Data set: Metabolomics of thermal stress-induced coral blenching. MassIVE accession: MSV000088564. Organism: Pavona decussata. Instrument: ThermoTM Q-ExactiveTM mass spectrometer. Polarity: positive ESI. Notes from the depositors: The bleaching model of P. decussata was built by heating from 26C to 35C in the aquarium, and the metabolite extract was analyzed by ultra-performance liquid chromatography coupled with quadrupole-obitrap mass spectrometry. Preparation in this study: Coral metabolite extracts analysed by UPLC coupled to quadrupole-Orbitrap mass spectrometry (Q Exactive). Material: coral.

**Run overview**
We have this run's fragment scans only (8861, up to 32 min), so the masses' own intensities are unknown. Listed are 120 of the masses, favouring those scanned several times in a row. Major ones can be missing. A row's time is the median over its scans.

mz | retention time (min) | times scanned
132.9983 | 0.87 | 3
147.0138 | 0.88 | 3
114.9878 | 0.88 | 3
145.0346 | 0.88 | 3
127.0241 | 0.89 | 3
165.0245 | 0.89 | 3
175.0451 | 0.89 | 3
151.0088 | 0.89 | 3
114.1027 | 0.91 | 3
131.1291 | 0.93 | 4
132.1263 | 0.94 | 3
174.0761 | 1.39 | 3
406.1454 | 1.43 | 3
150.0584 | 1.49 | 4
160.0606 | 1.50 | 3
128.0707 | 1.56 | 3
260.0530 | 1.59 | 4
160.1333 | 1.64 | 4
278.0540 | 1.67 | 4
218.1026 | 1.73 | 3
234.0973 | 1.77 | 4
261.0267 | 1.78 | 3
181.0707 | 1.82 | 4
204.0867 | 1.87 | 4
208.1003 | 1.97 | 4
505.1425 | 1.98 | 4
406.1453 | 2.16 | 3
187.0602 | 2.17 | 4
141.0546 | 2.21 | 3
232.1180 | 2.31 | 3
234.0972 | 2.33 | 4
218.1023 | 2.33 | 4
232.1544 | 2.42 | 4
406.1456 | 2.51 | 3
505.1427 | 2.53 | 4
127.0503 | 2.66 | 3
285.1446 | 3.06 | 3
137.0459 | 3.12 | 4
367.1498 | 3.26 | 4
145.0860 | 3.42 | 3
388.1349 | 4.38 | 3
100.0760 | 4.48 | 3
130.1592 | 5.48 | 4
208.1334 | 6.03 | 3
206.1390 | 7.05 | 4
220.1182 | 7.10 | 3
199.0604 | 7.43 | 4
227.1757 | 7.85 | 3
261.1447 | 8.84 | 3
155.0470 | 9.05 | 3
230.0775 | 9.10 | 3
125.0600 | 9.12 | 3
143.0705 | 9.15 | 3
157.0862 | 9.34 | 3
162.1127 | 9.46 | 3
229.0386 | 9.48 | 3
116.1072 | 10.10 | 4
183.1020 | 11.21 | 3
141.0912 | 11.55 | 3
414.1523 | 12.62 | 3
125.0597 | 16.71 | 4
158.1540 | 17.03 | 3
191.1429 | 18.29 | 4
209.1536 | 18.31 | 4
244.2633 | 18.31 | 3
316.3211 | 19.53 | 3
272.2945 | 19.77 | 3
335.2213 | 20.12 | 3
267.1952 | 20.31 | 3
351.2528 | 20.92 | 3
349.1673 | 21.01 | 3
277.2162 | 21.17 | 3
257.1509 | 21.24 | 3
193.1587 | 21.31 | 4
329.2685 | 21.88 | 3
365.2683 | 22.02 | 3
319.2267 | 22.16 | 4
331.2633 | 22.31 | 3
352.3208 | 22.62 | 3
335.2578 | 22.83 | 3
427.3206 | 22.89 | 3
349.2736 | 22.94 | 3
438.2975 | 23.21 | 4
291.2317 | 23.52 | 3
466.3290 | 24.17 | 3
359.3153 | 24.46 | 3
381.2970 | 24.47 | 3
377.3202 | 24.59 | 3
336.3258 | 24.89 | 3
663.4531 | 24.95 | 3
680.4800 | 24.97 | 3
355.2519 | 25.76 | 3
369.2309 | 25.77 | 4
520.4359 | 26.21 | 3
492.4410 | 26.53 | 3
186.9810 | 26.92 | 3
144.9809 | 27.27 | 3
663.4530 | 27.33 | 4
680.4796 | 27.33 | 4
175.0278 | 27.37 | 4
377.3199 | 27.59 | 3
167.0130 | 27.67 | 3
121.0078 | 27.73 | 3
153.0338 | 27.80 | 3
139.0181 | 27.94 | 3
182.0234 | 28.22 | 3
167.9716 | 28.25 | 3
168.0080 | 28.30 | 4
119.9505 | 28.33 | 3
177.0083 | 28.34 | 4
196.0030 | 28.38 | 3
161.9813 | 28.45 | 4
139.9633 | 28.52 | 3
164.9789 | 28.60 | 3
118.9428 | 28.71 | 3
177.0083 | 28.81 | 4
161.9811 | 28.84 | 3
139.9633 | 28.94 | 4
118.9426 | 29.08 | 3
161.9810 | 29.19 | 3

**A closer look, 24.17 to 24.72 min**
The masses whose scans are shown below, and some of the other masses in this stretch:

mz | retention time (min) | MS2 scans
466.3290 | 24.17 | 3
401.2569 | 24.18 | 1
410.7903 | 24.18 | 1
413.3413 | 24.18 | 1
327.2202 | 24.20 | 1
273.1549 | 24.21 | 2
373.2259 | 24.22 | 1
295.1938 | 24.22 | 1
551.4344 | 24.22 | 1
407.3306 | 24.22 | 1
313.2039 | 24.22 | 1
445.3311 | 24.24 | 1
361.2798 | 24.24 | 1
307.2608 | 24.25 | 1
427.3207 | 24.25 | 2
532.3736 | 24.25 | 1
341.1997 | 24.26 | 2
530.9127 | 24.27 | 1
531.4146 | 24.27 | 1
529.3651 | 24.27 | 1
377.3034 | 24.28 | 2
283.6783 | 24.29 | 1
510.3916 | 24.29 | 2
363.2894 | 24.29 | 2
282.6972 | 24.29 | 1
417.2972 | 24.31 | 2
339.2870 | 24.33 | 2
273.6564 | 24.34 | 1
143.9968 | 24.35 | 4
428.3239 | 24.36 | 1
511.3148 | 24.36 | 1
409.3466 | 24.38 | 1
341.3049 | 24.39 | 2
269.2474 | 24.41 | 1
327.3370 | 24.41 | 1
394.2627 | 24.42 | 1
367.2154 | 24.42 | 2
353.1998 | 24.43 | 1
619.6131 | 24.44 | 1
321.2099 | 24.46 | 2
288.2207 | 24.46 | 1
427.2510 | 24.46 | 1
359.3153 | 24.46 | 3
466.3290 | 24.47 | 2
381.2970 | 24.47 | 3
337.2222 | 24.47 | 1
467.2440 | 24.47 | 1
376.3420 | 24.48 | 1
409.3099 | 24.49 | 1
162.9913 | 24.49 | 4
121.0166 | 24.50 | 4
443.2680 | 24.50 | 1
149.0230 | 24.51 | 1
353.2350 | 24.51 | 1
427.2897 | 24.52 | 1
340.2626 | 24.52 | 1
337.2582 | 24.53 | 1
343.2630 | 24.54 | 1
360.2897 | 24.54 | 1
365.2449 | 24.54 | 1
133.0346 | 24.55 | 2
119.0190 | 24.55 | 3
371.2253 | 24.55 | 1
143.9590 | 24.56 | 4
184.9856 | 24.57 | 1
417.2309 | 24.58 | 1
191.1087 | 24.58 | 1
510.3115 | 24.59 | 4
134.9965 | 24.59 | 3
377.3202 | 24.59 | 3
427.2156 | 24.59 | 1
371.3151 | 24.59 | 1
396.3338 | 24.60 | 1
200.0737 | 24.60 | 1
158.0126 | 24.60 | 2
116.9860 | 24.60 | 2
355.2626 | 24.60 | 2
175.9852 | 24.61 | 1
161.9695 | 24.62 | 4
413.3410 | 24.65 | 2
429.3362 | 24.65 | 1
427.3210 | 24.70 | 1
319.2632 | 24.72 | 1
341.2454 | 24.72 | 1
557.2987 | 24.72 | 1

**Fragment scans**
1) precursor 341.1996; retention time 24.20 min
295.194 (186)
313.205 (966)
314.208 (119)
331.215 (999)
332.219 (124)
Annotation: Mass differences fit CO to 313.205, CH2O2 to 295.194.

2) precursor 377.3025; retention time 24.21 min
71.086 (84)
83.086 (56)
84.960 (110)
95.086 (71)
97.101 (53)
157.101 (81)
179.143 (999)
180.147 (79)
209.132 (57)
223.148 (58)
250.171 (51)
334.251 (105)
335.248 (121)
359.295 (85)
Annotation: Small ions: 157.101 C12H13+, 97.101 C7H13+, 95.086 C7H11+, 83.086 C6H11+, 71.086 C5H11+.

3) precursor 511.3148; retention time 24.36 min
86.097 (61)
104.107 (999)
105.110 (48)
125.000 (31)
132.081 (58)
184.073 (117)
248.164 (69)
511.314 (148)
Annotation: [M+H]+ of C33H39N3O2; a weak lead is Cyasorb, CCCCCCCCOc1ccc(-c2nc(-c3ccc(C)cc3C)nc(-c3ccc(C)cc3C)n2)c(O)c1 or something close to it. What was isolated is the M+1 isotope of that ion. (p = 0.60)

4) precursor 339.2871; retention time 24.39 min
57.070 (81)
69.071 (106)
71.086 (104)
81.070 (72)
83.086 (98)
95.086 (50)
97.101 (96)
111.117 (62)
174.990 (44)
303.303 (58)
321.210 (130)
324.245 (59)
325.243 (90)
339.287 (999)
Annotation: Best ion formula, uncertain: C19H40NaO3+. This ion alone may not settle the call. (p = 0.58).
Peak formulas, by exact mass:
- 339.287 precursor
- 111.117 C8H15+
- 97.101 C7H13+
- 95.086 C7H11+
- 83.086 C6H11+
- 81.070 C6H9+
- 71.086 C5H11+
- 69.071 C5H9+
- 57.070 C4H9+

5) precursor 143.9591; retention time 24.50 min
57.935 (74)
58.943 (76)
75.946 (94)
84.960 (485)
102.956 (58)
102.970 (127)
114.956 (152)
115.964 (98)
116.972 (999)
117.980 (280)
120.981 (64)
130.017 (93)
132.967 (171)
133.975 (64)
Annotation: Likely inorganic or metal-containing ion. (p = 0.80)

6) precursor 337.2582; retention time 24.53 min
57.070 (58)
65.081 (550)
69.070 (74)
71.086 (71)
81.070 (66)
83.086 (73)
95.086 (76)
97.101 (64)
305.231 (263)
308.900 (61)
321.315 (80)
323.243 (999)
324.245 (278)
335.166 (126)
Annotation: Small ions: 97.101 C7H13+, 95.086 C7H11+, 83.086 C6H11+, 81.070 C6H9+, 71.086 C5H11+, 69.070 C5H9+, 57.070 C4H9+.

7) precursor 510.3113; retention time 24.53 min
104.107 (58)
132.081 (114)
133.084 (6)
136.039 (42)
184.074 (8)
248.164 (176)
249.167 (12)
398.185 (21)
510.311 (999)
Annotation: Tentatively Cyasorb, CCCCCCCCOc1ccc(-c2nc(-c3ccc(C)cc3C)nc(-c3ccc(C)cc3C)n2)c(O)c1 (C33H39N3O2, [M+H]+). (p = 0.52). Likely class: Phenol ethers.
Peak formulas, by exact mass:
- 510.311 precursor
- 248.164 C15H22NO2+
- 136.039 C7H6NO2+
- 132.081 C9H10N+
- 104.107 C5H14NO+
Ranked candidates for C33H39N3O2 [M+H]+:
- Cyasorb, CCCCCCCCOc1ccc(-c2nc(-c3ccc(C)cc3C)nc(-c3ccc(C)cc3C)n2)c(O)c1: 0.52
- CCCCC(CC)COc1ccc(-c2nc(-c3ccc(C)cc3C)nc(-c3ccc(C)cc3C)n2)c(O)c1: 0.04
- other: 0.44

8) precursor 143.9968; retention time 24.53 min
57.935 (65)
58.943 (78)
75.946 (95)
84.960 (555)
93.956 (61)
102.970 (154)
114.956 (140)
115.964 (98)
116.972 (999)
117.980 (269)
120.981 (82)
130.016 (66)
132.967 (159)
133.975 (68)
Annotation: Likely inorganic or metal-containing ion. (p = 0.80)

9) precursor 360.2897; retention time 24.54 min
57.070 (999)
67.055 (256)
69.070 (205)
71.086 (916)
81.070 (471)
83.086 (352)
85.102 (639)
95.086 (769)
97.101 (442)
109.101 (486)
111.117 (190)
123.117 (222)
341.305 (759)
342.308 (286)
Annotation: Best ion formula, uncertain: C23H38NO2+. (p = 0.54).
Peak formulas, by exact mass:
- 123.117 C9H15+
- 111.117 C8H15+
- 109.101 C8H13+
- 97.101 C7H13+
- 95.086 C7H11+
- 85.102 C6H13+
- 83.086 C6H11+
- 81.070 C6H9+
- 71.086 C5H11+
- 69.070 C5H9+
- 67.055 C5H7+
- 57.070 C4H9+

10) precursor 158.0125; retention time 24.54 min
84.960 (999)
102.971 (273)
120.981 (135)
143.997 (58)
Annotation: Probably not a sample metabolite as such: calcium adduct ion, CaC4H8NO3+. (p = 0.67)

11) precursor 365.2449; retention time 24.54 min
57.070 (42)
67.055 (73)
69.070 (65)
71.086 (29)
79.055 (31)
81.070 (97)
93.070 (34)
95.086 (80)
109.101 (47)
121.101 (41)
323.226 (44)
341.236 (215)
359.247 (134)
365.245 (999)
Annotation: Best ion formula, uncertain: C18H38O5P+. This scan alone may not settle the call. (p = 0.71).
Peak formulas, by exact mass:
- 365.245 precursor
- 121.101 C9H13+
- 109.101 C8H13+
- 95.086 C7H11+
- 93.070 C7H9+
- 81.070 C6H9+
- 79.055 C6H7+
- 71.086 C5H11+
- 69.070 C5H9+
- 67.055 C5H7+
- 57.070 C4H9+
Ranked candidates for C18H37O5P [M+H]+:
- 10-phosphonooctadecanoic acid, CCCCCCCCC(CCCCCCCCC(=O)O)P(=O)(O)O: 0.08
- 2-phosphonooctadecanoic acid, CCCCCCCCCCCCCCCCC(C(=O)O)P(=O)(O)O: 0.03
- other: 0.89

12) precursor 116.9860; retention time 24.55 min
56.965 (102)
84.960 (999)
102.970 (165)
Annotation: Likely inorganic or metal-containing ion. (p = 0.80)

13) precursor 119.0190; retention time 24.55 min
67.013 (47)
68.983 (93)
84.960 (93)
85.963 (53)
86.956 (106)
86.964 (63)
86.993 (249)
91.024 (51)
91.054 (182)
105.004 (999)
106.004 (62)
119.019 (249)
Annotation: Probably not a sample metabolite as such: magnesium adduct ion, MgC2H7O4+. (p = 0.97)

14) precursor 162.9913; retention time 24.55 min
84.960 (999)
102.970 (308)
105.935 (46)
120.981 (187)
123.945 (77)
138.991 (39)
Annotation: Likely inorganic or metal-containing ion. (p = 0.80)

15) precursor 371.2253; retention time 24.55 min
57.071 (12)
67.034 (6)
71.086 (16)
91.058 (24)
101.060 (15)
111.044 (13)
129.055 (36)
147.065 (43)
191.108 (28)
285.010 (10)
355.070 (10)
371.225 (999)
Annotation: Probably not a sample metabolite as such: magnesium adduct ion, MgC16H36O6Na+. (p = 0.95)

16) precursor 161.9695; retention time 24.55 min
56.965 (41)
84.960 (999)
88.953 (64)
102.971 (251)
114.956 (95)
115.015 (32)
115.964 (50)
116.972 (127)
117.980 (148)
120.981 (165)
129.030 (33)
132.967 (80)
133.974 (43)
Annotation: Likely inorganic or metal-containing ion. (p = 0.80)

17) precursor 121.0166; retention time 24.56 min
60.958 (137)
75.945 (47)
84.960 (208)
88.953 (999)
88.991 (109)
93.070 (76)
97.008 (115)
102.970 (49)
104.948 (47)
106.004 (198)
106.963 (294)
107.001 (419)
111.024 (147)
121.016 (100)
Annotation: Mass differences fit CH4O to 88.991.

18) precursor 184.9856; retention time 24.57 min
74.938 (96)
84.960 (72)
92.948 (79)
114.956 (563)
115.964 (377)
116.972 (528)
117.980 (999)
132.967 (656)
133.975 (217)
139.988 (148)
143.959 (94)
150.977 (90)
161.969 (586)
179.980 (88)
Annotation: Likely inorganic or metal-containing ion. (p = 0.80)

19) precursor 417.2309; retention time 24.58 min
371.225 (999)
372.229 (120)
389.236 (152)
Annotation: Mass differences fit CO to 389.236, CH2O2 to 371.225.

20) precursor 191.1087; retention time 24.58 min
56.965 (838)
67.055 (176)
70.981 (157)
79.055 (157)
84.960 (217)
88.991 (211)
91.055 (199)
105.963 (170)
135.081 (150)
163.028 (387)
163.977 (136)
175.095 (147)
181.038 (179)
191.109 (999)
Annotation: Small ions: 135.081 C9H11O+, 91.055 C7H7+, 79.055 C6H7+, 67.055 C5H7+.

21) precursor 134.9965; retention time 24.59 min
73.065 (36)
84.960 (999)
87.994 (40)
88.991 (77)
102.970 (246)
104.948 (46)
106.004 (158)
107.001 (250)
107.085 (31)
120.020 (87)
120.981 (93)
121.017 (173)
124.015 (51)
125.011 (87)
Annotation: Likely metal adduct ion. (p = 0.83)

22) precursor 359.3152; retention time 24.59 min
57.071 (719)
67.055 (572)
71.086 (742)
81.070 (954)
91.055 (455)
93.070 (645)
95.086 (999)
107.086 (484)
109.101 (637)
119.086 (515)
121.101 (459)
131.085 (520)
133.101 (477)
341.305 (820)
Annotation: Probably MG 18:0, C21H42O4, as [M+H]+. (p = 0.82).
Peak formulas, by exact mass:
- 341.305 C21H41O3+ (loss of H2O)
- 133.101 C10H13+
- 131.085 C10H11+
- 121.101 C9H13+
- 119.086 C9H11+
- 109.101 C8H13+
- 107.086 C8H11+
- 95.086 C7H11+
- 93.070 C7H9+
- 91.055 C7H7+
- 81.070 C6H9+
- 71.086 C5H11+
- 67.055 C5H7+
- 57.071 C4H9+

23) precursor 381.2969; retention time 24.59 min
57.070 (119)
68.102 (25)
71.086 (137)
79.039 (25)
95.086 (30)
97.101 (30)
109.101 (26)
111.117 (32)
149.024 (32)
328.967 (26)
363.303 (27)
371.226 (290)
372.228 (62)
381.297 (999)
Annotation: Appears at about the same time as scan 22, and together they fit one molecule, C21H42O4, as [M+H]+ there and [M+Na]+ here. The ion is then C21H42NaO4+.

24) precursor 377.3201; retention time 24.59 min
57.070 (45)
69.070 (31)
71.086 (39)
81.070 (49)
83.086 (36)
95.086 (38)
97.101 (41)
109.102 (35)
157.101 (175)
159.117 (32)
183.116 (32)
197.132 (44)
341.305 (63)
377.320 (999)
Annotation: Best ion formula, uncertain: C28H41+. (p = 0.84).
Peak formulas, by exact mass:
- 377.320 precursor
- 197.132 C15H17+
- 183.116 C14H15+
- 159.117 C12H15+
- 157.101 C12H13+
- 109.102 C8H13+
- 97.101 C7H13+
- 95.086 C7H11+
- 83.086 C6H11+
- 81.070 C6H9+
- 71.086 C5H11+
- 69.070 C5H9+
- 57.070 C4H9+

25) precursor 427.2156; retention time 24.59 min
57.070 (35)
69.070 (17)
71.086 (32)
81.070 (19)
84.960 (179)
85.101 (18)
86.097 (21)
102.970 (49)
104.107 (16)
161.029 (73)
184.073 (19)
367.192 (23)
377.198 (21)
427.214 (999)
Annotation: Small ions: 104.107 C5H14NO+, 86.097 C5H12N+, 85.101 C6H13+, 81.070 C6H9+, 71.086 C5H11+, 69.070 C5H9+, 57.070 C4H9+.

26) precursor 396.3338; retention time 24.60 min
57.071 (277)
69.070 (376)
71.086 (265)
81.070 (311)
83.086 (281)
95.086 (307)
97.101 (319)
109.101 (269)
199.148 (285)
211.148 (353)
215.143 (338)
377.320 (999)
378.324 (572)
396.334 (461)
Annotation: Composition C28H43O+; not identified further. (p = 0.96) Likely class: Steroids and steroid derivatives. What was isolated is the M+1 isotope of that ion.

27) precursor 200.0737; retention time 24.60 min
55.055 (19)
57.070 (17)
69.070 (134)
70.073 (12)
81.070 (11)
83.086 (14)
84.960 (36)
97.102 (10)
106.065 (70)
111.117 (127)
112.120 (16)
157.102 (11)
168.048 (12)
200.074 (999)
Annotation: Small ions: 106.065 C7H8N+, 97.102 C7H13+, 83.086 C6H11+, 81.070 C6H9+, 69.070 C5H9+, 57.070 C4H9+, 55.055 C4H7+.

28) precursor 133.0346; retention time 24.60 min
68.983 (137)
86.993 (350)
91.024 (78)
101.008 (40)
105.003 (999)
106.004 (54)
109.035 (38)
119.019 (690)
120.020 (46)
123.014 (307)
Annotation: Probably not a sample metabolite as such: magnesium adduct ion, MgC3H9O4+. (p = 0.97)

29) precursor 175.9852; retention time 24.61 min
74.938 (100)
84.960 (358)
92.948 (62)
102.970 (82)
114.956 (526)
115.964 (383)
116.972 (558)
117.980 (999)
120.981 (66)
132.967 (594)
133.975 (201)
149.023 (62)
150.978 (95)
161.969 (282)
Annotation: Likely inorganic or metal-containing ion. (p = 0.80)

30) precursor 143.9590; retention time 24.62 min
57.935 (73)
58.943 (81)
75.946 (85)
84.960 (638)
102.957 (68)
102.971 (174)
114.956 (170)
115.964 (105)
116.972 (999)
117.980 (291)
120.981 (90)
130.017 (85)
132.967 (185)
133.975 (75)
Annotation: Likely inorganic or metal-containing ion. (p = 0.80)

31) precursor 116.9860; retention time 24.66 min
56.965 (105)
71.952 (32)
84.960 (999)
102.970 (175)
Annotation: Likely inorganic or metal-containing ion. (p = 0.80)

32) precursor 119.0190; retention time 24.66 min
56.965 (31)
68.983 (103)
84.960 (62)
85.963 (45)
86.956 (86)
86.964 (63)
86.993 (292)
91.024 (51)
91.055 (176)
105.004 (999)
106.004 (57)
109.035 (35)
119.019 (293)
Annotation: Probably not a sample metabolite as such: magnesium adduct ion, MgC2H7O4+. (p = 0.97)

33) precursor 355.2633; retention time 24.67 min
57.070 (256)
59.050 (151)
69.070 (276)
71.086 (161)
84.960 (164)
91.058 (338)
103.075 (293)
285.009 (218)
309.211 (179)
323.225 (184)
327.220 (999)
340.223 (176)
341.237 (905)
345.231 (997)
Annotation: Best ion formula, uncertain: C24H35O2+. The call may need more than this one scan.

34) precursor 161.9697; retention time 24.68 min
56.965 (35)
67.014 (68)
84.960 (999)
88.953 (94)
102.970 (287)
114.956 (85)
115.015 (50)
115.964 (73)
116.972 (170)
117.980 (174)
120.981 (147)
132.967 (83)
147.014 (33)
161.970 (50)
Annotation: Likely inorganic or metal-containing ion. (p = 0.80)

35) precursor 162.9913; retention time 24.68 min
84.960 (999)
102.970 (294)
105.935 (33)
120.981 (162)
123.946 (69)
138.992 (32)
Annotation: Likely inorganic or metal-containing ion. (p = 0.80)

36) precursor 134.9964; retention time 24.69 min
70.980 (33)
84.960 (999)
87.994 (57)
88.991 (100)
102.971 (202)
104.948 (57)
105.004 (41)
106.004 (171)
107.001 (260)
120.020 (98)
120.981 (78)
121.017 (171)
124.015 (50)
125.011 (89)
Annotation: Likely metal adduct ion. (p = 0.83)

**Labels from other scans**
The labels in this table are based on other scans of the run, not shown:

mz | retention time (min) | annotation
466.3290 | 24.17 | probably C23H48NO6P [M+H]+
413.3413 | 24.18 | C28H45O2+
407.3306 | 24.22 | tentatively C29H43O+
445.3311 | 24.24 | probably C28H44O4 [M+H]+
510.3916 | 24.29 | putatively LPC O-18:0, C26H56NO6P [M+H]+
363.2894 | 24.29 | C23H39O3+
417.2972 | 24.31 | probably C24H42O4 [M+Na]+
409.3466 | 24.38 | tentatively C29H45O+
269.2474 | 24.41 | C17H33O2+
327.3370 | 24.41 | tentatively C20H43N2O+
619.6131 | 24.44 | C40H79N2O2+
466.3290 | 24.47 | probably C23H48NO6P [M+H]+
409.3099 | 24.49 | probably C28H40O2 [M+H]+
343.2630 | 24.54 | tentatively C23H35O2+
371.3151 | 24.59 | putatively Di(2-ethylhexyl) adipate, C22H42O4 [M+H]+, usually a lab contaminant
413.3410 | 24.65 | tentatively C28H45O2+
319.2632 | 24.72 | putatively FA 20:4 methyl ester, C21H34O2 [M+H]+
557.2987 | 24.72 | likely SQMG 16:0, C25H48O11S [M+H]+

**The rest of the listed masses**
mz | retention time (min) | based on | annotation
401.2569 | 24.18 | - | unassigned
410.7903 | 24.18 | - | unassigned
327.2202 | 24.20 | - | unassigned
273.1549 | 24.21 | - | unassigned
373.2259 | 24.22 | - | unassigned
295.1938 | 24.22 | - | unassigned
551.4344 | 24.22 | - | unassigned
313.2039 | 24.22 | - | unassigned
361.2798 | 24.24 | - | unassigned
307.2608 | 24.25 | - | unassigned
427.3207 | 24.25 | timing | probably [M+H-H2O]+ of the molecule that gives 445.3311 (C28H44O4)
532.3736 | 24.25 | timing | probably [M+Na]+ of the molecule that gives 510.3916 (putatively LPC O-18:0)
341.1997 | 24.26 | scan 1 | unassigned
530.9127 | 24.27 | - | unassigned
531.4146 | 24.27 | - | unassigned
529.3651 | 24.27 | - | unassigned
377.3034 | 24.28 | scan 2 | unassigned
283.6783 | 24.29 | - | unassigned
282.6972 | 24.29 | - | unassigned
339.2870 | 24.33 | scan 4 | tentatively C19H40NaO3+
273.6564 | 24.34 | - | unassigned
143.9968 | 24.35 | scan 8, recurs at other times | probably an inorganic or metal-containing ion (perhaps background, or a peak's tail)
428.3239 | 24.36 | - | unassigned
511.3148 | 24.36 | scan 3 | perhaps an isotope peak of C33H40N3O2+
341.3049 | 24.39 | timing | probably [M+H-H2O]+ of the molecule that gives 359.3153 (likely MG 18:0)
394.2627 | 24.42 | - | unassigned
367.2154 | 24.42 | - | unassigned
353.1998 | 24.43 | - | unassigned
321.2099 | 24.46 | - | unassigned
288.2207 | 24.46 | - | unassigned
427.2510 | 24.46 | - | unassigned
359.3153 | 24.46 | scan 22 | likely MG 18:0, C21H42O4 [M+H]+
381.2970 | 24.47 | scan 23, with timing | probably [M+Na]+ of the molecule that gives 359.3153 (likely MG 18:0)
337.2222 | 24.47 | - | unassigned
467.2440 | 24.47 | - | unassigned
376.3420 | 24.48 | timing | probably [M+NH4]+ of the molecule that gives 359.3153 (likely MG 18:0)
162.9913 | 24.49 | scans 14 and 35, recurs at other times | probably an inorganic or metal-containing ion (perhaps background, or a peak's tail)
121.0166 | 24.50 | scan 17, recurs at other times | unassigned (perhaps background, or a peak's tail)
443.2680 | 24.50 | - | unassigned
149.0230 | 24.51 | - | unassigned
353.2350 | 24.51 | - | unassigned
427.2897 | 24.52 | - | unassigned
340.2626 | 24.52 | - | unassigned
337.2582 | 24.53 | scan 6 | unassigned
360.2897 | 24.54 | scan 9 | tentatively C23H38NO2+
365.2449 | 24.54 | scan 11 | tentatively C18H38O5P+
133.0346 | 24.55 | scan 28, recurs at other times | probably a magnesium adduct ion (perhaps background, or a peak's tail)
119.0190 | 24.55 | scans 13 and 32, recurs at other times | probably a magnesium adduct ion (perhaps background, or a peak's tail)
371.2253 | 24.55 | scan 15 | probably a magnesium adduct ion
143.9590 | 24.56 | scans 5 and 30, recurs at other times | probably an inorganic or metal-containing ion (perhaps background, or a peak's tail)
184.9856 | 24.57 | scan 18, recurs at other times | probably an inorganic or metal-containing ion (perhaps background, or a peak's tail)
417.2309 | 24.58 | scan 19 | unassigned
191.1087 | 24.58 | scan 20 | unassigned
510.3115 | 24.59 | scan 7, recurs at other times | tentatively Cyasorb, C33H39N3O2 [M+H]+, usually a lab contaminant (perhaps background, or a peak's tail)
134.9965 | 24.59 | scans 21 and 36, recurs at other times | probably a metal adduct ion (perhaps background, or a peak's tail)
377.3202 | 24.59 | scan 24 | tentatively C28H41+
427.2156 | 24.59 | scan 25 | unassigned
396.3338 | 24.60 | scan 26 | perhaps an isotope peak of C28H43O+
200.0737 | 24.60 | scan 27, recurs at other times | unassigned (perhaps background, or a peak's tail)
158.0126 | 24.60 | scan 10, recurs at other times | probably a calcium adduct ion (perhaps background, or a peak's tail)
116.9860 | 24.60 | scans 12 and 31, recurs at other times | probably an inorganic or metal-containing ion (perhaps background, or a peak's tail)
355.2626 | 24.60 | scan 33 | tentatively C24H35O2+
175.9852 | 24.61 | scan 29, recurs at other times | probably an inorganic or metal-containing ion (perhaps background, or a peak's tail)
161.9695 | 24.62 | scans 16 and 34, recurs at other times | probably an inorganic or metal-containing ion (perhaps background, or a peak's tail)
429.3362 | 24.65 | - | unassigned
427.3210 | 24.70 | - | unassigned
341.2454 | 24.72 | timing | probably [M+Na]+ of the molecule that gives 319.2632 (putatively FA 20:4 methyl ester)

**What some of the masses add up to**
- At 24.24 min, 2 masses probably come from one molecule, C28H44O4: 445.3311 [M+H]+ and 427.3207 [M+H-H2O]+.
- At 24.29 min, 2 masses probably come from one molecule, putatively LPC O-18:0 (C26H56NO6P): 510.3916 [M+H]+ and 532.3736 [M+Na]+.
- At 24.46 min, 4 masses probably come from one molecule, likely MG 18:0 (C21H42O4): 359.3153 [M+H]+, 381.2970 [M+Na]+, 376.3420 [M+NH4]+ and 341.3049 [M+H-H2O]+.
- At 24.72 min, 2 masses probably come from one molecule, putatively FA 20:4 methyl ester (C21H34O2): 319.2632 [M+H]+ and 341.2454 [M+Na]+.